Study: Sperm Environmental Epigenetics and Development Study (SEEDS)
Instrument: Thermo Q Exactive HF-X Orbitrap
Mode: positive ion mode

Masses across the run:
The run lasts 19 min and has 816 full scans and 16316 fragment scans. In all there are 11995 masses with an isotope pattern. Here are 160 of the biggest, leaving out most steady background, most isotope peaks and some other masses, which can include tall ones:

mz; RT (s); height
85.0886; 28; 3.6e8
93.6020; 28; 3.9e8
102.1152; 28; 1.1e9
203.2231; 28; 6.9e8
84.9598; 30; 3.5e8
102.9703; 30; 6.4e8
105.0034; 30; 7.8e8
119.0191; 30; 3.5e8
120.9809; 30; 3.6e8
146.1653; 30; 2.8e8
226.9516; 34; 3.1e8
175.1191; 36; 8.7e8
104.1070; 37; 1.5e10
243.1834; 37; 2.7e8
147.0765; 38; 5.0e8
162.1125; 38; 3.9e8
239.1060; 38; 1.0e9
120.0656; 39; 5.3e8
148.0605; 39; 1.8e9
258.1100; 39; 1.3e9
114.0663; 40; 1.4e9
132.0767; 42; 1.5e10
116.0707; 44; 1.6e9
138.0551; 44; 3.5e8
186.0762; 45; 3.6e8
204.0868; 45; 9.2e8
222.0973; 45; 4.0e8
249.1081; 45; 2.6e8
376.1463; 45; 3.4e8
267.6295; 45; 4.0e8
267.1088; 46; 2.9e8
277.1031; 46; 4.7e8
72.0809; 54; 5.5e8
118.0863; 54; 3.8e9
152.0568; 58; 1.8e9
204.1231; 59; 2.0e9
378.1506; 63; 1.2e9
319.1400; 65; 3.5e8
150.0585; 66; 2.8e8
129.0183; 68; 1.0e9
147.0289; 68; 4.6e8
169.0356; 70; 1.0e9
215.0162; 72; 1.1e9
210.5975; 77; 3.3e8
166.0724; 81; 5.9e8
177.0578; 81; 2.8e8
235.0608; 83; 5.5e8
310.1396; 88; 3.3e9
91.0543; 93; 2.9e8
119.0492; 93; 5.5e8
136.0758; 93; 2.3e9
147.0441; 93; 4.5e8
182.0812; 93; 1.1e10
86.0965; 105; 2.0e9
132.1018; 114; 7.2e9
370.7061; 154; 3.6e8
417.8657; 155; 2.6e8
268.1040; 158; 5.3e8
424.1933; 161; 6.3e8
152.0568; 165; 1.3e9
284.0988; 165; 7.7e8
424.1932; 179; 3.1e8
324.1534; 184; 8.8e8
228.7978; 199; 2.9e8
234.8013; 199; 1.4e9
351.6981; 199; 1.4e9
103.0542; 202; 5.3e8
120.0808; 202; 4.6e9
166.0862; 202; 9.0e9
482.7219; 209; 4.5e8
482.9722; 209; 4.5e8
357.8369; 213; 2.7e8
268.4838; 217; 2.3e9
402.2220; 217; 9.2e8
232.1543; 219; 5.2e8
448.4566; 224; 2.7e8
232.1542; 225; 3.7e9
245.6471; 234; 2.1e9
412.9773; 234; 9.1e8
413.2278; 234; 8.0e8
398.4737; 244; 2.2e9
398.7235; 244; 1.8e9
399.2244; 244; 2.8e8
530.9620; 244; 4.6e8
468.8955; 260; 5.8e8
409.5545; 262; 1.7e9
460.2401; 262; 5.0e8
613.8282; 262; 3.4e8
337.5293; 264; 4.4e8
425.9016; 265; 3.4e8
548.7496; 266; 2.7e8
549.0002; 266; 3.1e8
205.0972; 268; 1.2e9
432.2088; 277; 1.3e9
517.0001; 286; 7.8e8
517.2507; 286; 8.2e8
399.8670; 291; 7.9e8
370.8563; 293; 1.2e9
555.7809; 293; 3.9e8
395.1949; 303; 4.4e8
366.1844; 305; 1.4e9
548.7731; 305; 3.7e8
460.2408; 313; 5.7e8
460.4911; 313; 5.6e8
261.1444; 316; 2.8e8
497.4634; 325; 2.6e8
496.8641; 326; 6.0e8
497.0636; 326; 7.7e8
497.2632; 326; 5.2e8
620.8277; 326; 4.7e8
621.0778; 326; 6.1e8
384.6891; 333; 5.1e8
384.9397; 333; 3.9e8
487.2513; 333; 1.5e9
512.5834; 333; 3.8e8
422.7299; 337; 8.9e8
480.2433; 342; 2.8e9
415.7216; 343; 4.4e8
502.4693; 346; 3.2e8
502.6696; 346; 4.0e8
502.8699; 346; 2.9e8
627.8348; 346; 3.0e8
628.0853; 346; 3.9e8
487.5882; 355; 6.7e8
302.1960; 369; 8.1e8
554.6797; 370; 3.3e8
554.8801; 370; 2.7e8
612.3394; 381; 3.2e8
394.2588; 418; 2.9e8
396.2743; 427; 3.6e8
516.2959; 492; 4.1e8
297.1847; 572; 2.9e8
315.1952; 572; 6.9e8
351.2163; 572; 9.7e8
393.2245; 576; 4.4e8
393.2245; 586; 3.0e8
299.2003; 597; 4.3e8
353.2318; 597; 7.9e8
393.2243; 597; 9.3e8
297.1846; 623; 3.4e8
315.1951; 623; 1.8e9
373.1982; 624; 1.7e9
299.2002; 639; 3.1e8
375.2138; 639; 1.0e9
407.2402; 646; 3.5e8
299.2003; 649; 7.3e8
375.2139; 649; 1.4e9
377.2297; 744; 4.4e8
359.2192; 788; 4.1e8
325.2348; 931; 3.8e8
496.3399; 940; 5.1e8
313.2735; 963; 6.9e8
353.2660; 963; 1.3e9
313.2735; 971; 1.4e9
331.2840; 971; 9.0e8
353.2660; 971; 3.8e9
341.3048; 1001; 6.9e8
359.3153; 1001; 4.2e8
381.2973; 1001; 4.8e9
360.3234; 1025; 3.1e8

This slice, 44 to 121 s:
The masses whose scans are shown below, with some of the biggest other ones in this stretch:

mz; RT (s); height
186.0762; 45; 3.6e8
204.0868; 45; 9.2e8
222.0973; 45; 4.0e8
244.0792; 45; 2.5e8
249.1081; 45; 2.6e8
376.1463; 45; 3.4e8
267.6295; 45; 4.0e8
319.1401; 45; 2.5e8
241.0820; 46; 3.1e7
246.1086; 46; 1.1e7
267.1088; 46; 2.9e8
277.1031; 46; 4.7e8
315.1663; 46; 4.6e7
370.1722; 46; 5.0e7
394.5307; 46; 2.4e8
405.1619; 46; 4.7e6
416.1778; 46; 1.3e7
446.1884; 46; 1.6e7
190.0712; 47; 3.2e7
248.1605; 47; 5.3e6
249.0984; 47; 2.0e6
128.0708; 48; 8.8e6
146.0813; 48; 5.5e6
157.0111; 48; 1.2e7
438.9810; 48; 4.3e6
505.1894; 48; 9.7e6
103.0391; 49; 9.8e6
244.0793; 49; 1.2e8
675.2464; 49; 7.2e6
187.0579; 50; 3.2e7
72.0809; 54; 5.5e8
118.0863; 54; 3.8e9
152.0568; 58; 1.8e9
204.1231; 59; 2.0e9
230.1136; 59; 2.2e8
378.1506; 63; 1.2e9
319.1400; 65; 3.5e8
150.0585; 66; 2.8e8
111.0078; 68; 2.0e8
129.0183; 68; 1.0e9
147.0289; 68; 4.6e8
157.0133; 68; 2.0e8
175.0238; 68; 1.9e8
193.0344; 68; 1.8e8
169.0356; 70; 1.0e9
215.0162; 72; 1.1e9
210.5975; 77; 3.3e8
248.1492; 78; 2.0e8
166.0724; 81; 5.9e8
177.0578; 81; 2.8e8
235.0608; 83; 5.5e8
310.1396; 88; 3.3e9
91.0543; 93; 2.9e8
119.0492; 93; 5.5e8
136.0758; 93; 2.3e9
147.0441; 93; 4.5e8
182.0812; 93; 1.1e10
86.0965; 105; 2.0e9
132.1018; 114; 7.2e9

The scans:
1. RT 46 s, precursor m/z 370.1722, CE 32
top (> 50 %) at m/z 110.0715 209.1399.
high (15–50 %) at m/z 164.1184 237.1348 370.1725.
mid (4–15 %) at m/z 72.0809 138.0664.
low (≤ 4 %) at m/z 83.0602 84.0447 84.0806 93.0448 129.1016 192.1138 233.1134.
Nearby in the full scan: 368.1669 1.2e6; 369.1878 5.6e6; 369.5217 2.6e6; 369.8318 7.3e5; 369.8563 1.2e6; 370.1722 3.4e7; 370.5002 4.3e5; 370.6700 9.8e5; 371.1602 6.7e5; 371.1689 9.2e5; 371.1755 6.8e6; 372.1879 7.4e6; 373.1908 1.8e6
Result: [M+H]+ of C15H23N5O6; a weak lead is CC(C)C(NC(=O)C(N)Cc1cnc[nH]1)C(=O)NC(CC(=O)O)C(=O)O or something close to it. Confidence 0.53. Class: Polypeptides.

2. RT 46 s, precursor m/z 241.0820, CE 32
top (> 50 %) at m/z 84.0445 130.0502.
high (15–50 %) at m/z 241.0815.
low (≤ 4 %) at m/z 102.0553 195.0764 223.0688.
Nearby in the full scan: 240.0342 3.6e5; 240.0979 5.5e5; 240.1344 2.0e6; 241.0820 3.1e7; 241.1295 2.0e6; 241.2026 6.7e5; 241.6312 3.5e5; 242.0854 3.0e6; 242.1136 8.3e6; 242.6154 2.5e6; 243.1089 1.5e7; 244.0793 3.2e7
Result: The ion is C10H13N2O5+. Confidence 0.99. Class: Carboxylic acids and derivatives.

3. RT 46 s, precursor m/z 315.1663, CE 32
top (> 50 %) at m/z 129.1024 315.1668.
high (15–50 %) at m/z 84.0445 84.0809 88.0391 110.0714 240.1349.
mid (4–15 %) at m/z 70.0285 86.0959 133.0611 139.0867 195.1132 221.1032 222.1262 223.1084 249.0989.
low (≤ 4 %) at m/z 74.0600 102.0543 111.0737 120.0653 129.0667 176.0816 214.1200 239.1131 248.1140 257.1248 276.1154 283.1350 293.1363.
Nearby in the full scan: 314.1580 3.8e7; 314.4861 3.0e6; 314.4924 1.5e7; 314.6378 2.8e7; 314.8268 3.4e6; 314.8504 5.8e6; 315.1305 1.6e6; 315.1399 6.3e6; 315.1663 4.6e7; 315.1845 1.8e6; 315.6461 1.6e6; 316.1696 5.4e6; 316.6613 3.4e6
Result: The ion is C13H23N4O5+. Confidence 0.94.
Ranked candidates:
- 0.18 Glu-Lys-Gly, NCCCCC(NC(=O)C(N)CCC(=O)O)C(=O)NCC(=O)O as [M+H-H2O]+
- 0.04 NCCCCC(NC(=O)C1CCC(=O)N1)C(=O)NCC(=O)O as [M+H]+ (in silico)
- 0.78 none of these

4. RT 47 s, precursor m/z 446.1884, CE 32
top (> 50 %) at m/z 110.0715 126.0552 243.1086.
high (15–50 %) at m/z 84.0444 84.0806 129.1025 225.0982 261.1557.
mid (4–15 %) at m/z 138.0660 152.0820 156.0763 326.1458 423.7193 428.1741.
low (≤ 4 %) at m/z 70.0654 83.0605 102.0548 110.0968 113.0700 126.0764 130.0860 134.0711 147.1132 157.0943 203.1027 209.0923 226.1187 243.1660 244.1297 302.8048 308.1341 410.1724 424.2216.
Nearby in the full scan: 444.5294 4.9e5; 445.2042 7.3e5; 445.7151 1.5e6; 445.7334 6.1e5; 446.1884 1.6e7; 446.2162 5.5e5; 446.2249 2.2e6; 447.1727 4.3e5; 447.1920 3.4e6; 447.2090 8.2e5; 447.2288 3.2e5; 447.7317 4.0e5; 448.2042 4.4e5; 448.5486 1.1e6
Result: Likely formula C17H27N5O9 ([M+H]+, ion C17H28N5O9+). Confidence 0.97. Class: Carboxylic acids and derivatives.
Ranked candidates for C17H27N5O9 [M+H]+:
- 0.11 CC(=O)NC1C(OCC(NC(=O)C(N)Cc2cnc[nH]2)C(=O)O)OC(CO)C(O)C1O (in silico)
- 0.05 CC(=O)NC1C(OCC(N)C(=O)NC(Cc2cnc[nH]2)C(=O)O)OC(CO)C(O)C1O (in silico)
- 0.84 none of these

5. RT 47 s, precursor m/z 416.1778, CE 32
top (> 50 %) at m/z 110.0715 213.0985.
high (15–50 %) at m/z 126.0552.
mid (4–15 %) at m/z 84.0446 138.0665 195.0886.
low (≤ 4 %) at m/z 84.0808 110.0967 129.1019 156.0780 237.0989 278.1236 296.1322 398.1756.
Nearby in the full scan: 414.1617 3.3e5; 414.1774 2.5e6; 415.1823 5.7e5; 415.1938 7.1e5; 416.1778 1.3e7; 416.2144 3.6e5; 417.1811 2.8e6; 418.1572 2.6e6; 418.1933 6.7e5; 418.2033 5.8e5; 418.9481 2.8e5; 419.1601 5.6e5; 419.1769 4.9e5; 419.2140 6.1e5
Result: The ion is C16H26N5O8+. This ion alone may not settle the call. Confidence 0.92.

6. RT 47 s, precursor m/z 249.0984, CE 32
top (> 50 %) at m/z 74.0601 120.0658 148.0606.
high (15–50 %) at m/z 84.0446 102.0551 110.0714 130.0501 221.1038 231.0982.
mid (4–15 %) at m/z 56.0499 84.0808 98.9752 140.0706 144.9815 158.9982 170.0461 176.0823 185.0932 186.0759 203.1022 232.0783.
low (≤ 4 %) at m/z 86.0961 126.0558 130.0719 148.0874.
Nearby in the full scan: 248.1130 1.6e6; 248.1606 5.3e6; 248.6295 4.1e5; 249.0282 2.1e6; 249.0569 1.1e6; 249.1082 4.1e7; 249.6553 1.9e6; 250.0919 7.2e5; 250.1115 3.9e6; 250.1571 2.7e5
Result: Small ions: 130.0501 C5H8NO3+, 120.0658 C4H10NO3+, 102.0551 C4H8NO2+, 84.0446 C4H6NO+, 74.0601 C3H8NO+. Often a marker: 84.0446 (glutamate or glutamine fragment); isomers are possible. The spectrum may be mixed.

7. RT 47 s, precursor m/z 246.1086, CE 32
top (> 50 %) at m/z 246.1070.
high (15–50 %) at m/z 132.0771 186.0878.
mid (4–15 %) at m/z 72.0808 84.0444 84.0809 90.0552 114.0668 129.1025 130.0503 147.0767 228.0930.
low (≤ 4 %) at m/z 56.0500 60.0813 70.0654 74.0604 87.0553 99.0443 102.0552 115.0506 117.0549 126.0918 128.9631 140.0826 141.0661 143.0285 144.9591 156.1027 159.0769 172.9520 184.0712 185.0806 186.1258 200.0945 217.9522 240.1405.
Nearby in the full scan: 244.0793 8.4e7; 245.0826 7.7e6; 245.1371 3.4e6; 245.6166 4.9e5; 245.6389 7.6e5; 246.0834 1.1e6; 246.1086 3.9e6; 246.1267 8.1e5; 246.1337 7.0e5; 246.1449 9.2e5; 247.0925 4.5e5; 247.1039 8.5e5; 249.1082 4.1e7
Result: Precursor loses C2H4O2 to 186.0878. Small ions: 147.0767 C5H11N2O3+, 130.0503 C5H8NO3+, 129.1025 C6H13N2O+, 84.0809 C5H10N+, 72.0808 C4H10N+. Often a marker: 84.0809 (lysine or pipecolate immonium); isomers are possible. Tentative formulas, best first: C9H16N3O5+, score 0.81. If right, neutral C9H15N3O5, [M+H]+. The spectrum may be mixed.

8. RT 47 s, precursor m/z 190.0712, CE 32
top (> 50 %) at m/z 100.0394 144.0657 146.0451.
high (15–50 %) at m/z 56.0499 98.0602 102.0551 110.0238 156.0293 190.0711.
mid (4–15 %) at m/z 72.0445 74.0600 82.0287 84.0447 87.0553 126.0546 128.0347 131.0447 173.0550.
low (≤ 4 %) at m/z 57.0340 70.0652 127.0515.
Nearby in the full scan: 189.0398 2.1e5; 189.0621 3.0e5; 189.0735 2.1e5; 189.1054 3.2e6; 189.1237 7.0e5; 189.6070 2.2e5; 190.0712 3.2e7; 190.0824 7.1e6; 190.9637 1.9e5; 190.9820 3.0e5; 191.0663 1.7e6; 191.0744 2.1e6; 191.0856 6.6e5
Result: Precursor loses CH2O2 to 144.0657. Likely formula C7H11NO5 ([M+H]+, ion C7H12NO5+). Confidence 0.90. Class: Carboxylic acids and derivatives.

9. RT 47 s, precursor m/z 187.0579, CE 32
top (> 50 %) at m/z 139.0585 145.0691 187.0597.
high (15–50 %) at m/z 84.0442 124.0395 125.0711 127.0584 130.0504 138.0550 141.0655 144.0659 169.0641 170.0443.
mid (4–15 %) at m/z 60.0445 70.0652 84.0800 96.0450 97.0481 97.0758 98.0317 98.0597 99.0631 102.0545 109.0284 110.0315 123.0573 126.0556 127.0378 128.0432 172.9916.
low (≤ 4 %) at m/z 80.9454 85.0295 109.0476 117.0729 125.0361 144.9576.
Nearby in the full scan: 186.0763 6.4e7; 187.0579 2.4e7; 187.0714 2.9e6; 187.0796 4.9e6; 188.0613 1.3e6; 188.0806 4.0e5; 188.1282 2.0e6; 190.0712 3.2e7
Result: Small ions: 141.0655 C6H9N2O2+, 130.0504 C5H8NO3+, 96.0450 C5H6NO+, 84.0442 C4H6NO+. Often a marker: 84.0442 (glutamate or glutamine fragment); isomers are possible.

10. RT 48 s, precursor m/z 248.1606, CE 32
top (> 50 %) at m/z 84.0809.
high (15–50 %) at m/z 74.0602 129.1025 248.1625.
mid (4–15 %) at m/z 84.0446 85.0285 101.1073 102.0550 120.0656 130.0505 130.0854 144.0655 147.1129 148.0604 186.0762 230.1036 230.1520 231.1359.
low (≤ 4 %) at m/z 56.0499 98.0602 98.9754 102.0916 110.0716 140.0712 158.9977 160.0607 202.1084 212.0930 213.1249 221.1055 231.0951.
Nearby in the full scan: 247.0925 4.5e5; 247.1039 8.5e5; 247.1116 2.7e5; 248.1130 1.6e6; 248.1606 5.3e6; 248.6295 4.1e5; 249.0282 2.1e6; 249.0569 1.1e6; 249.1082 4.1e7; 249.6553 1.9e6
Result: Likely formula C10H21N3O4 ([M+H]+, ion C10H22N3O4+). Confidence 0.94. Class: Carboxylic acids and derivatives.
Ranked candidates for C10H21N3O4 [M+H]+:
- 0.47 Lysyl threonine, CC(O)C(NC(=O)C(N)CCCCN)C(=O)O
- 0.05 Thr-Lys, CC(O)C(N)C(=O)NC(CCCCN)C(=O)O
- 0.48 none of these

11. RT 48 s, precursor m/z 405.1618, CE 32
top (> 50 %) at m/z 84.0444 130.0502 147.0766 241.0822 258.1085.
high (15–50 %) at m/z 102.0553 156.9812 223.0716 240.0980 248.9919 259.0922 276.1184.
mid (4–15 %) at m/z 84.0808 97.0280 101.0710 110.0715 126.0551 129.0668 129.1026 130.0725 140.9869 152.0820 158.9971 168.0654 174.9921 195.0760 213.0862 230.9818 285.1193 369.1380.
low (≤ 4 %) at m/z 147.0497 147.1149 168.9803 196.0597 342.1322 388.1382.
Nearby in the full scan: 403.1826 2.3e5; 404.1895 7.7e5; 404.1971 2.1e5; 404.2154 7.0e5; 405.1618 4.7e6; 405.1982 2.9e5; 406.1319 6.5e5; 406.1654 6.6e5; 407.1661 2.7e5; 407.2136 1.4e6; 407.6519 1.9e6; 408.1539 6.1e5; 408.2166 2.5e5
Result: Likely formula C15H24N4O9 ([M+H]+, ion C15H25N4O9+). Confidence 0.97.

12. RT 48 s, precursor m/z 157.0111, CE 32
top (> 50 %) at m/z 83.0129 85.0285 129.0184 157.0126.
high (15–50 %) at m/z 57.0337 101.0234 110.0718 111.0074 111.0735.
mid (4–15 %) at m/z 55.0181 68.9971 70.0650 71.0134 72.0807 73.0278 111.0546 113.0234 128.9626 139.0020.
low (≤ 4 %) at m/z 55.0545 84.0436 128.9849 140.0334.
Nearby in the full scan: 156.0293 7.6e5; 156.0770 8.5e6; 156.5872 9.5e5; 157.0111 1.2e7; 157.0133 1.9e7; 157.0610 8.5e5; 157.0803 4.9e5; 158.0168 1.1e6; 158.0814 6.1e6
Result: Likely formula C6H4O5 ([M+H]+, ion C6H5O5+). Confidence 0.81.

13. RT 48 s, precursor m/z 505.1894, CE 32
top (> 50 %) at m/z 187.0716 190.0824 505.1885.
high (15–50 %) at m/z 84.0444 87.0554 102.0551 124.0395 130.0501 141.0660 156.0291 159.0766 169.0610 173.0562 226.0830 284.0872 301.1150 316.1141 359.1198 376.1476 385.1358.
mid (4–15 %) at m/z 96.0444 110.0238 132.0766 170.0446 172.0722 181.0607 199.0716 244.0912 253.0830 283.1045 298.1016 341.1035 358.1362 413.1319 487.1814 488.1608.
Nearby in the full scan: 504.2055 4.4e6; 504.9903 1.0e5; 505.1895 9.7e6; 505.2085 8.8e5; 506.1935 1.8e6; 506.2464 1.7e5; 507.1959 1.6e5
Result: Likely formula C18H28N6O11 ([M+H]+, ion C18H29N6O11+). Confidence 1.00. Class: Polypeptides.
Ranked candidates for C18H28N6O11 [M+H]+:
- 0.12 NC(=O)CC(NC(=O)C(CCC(=O)O)NC(=O)CNC(=O)CCC(N)C(=O)O)C(=O)NCC(=O)O (in silico)
- 0.88 none of these

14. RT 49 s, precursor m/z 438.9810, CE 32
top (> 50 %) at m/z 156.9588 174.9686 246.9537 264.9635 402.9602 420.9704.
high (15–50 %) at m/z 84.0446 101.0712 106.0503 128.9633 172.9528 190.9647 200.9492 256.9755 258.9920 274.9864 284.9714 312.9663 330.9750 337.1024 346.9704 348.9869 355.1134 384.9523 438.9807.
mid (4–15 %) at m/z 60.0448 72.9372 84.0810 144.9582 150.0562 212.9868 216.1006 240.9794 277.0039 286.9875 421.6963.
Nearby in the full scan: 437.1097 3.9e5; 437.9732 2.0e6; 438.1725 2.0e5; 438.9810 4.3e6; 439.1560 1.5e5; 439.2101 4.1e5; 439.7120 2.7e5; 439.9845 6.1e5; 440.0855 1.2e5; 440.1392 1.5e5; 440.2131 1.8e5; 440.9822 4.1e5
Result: Reads as inorganic or metal-containing ion. Confidence 0.80.

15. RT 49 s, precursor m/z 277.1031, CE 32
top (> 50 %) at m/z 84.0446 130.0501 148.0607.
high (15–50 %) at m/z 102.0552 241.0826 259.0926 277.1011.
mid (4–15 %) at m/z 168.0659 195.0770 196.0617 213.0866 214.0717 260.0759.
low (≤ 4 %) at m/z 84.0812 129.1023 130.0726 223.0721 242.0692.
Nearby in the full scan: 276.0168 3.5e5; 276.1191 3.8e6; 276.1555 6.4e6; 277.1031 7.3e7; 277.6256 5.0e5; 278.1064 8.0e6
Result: [M+H]+, C10H16N2O7, NC(CCC(=O)NC(CCC(=O)O)C(=O)O)C(=O)O, .gamma.-Glutamyl-L-glutamic Acid [level 2]. Class: Carboxylic acids and derivatives.

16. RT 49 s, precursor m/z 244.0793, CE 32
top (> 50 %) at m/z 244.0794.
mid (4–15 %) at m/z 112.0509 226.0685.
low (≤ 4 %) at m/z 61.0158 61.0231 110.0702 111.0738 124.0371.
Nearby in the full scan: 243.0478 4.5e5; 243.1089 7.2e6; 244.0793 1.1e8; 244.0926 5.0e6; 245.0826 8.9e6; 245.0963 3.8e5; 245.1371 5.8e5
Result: Precursor loses H2O to 226.0685. [M+Na]+ of C8H15NO6; a weak lead is N-acetylglucosamine, CC(=O)NC1C(O)OC(CO)C(O)C1O or something close to it. Confidence 0.63.
Ranked candidates for C8H15NO6 [M+Na]+:
- 0.38 N-acetylglucosamine, CC(=O)NC1C(O)OC(CO)C(O)C1O
- 0.11 N-Acetyl-D-Mannosamine, CC(=O)NC(C=O)C(O)C(O)C(O)CO
- 0.51 none of these

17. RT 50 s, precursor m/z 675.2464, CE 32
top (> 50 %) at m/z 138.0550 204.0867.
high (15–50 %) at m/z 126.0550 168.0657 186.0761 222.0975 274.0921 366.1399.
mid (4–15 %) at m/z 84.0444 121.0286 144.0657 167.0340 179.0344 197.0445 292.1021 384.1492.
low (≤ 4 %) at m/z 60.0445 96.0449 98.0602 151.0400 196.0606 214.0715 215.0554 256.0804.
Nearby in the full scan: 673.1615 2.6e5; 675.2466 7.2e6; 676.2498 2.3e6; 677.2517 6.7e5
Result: Neutral formula C25H42N2O19 ([M+H]+); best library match 3'-SLN, SMILES CC(=O)NC1C(O)OC(CO)C(OC2OC(CO)C(O)C(OC3(C(=O)O)CC(O)C(NC(C)=O)C(C(O)C(O)CO)O3)C2O)C1O. Ambiguous: 6'-SLN (CC(=O)NC1C(O)OC(CO)C(OC2OC(COC3(C(=O)O)CC(O)C(NC(C)=O)C(C(O)C(O)CO)O3)C(O)C(O)C2O)C1O) fits too. Compound class: Organooxygen compounds.

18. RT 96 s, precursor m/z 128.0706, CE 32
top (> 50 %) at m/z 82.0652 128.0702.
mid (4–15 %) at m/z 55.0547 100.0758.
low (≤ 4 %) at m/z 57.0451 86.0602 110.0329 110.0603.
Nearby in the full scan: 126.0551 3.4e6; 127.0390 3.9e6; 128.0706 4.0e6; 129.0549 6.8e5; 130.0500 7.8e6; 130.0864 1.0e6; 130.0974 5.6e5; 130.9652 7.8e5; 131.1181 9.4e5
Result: The ion is C6H10NO2+. Confidence 1.00.
Ranked candidates:
- 0.26 O=C(O)C1=NCCCC1 as [M+H]+
- 0.07 Isoguvacine, O=C(O)C1=CCNCC1 as [M+H]+
- 0.04 O=C(O)C1CCC(O)CN1 as [M+H-H2O]+
- 0.04 4-Methylene-proline, C=C1CNC(C(=O)O)C1 as [M+H]+
- 0.59 none of these

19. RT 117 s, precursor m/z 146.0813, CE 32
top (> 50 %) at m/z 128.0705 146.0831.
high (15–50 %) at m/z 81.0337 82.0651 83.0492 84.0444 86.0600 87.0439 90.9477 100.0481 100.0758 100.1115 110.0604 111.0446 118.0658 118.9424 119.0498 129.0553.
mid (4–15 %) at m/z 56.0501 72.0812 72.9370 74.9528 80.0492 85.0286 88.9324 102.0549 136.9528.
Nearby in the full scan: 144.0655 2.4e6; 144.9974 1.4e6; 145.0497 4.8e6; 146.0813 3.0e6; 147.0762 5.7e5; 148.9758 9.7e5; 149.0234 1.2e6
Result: Precursor loses H2O to 128.0705, H2O + NH3 to 111.0446, 2 H2O to 110.0604, C2H4O2 to 86.0600. Small ions: 129.0553 C6H9O3+, 128.0705 C6H10NO2+, 86.0600 C4H8NO+, 84.0444 C4H6NO+, 83.0492 C5H7O+. Often a marker: 84.0444 (glutamate or glutamine fragment); isomers are possible.

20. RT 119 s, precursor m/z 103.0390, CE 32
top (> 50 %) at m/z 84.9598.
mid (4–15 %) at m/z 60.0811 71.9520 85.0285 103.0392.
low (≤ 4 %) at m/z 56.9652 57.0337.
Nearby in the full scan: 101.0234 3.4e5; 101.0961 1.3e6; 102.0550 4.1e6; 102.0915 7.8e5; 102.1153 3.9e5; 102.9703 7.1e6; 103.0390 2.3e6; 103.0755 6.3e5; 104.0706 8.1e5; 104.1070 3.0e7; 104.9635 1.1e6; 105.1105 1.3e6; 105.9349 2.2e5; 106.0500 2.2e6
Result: Likely formula C4H6O3 ([M+H]+, ion C4H7O3+). Much of the strong signal is not assigned to this ion. The spectrum may be mixed.

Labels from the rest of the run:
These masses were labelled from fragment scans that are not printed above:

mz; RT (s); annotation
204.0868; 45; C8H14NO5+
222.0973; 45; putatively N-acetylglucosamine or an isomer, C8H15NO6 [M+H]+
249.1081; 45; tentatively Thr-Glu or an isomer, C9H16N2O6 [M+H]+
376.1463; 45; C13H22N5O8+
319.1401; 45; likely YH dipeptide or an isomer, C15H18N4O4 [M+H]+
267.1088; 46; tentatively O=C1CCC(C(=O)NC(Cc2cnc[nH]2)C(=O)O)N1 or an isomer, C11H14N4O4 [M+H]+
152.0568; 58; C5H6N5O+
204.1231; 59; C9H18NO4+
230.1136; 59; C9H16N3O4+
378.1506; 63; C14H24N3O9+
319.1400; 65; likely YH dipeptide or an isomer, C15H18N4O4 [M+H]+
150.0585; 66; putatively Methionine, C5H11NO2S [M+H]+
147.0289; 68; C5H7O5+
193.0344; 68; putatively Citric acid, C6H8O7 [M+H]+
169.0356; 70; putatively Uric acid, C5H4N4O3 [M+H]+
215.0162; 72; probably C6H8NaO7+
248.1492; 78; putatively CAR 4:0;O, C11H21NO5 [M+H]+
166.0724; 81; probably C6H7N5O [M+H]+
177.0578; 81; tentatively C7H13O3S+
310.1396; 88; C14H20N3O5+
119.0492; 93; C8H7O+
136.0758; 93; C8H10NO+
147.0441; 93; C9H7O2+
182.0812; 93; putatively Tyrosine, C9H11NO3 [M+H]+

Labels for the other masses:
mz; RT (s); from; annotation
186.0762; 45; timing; probably [M+H-2H2O]+ of the molecule that gives 222.0973 (putatively N-acetylglucosamine or an isomer)
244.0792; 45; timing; probably [M+Na]+ of the molecule that gives 222.0973 (putatively N-acetylglucosamine or an isomer)
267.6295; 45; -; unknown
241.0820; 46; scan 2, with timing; probably [M+H-2H2O]+ of the molecule that gives 277.1031 (putatively .gamma.-Glutamyl-L-glutamic Acid)
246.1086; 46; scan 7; unknown
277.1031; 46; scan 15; putatively .gamma.-Glutamyl-L-glutamic Acid, C10H16N2O7 [M+H]+
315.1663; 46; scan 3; C13H23N4O5+
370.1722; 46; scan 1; tentatively CC(C)C(NC(=O)C(N)Cc1cnc[nH]1)C(=O)NC(CC(=O)O)C(=O)O or an isomer, C15H23N5O6 [M+H]+
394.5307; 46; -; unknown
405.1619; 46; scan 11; probably C15H24N4O9 [M+H]+
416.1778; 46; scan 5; probably C16H26N5O8+
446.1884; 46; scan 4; probably C17H27N5O9 [M+H]+
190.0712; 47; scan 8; probably C7H11NO5 [M+H]+
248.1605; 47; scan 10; probably C10H21N3O4 [M+H]+
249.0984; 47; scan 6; unknown
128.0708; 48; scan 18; C6H10NO2+
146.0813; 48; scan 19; unknown
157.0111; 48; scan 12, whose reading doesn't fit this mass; unknown
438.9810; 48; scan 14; probably an inorganic or metal-containing ion
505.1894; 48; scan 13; probably C18H28N6O11 [M+H]+
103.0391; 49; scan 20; probably C4H6O3 [M+H]+ (the spectrum may be mixed)
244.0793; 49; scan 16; tentatively N-acetylglucosamine or an isomer, C8H15NO6 [M+Na]+
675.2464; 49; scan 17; putatively 3'-SLN or an isomer, C25H42N2O19 [M+H]+
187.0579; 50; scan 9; unknown
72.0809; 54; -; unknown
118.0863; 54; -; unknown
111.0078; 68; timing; probably [M+H-2H2O]+ of the molecule that gives 147.0289 (C5H6O5)
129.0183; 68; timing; probably [M+H-H2O]+ of the molecule that gives 147.0289 (C5H6O5)
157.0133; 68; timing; probably [M+H-2H2O]+ of the molecule that gives 193.0344 (putatively Citric acid)
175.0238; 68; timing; probably [M+H-H2O]+ of the molecule that gives 193.0344 (putatively Citric acid)
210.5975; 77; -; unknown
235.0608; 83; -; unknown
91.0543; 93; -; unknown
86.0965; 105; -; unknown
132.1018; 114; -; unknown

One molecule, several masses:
- At 45 s, 3 masses probably come from one molecule, putatively N-acetylglucosamine or an isomer (C8H15NO6): 222.0973 [M+H]+, 244.0792 [M+Na]+ and 186.0762 [M+H-2H2O]+.
- At 46 s, 2 masses probably come from one molecule, putatively .gamma.-Glutamyl-L-glutamic Acid (C10H16N2O7): 277.1031 [M+H]+ and 241.0820 [M+H-2H2O]+.
- At 68 s, 3 masses probably come from one molecule, putatively Citric acid (C6H8O7): 193.0344 [M+H]+, 175.0238 [M+H-H2O]+ and 157.0133 [M+H-2H2O]+.
- At 68 s, 3 masses probably come from one molecule, C5H6O5: 147.0289 [M+H]+, 129.0183 [M+H-H2O]+ and 111.0078 [M+H-2H2O]+.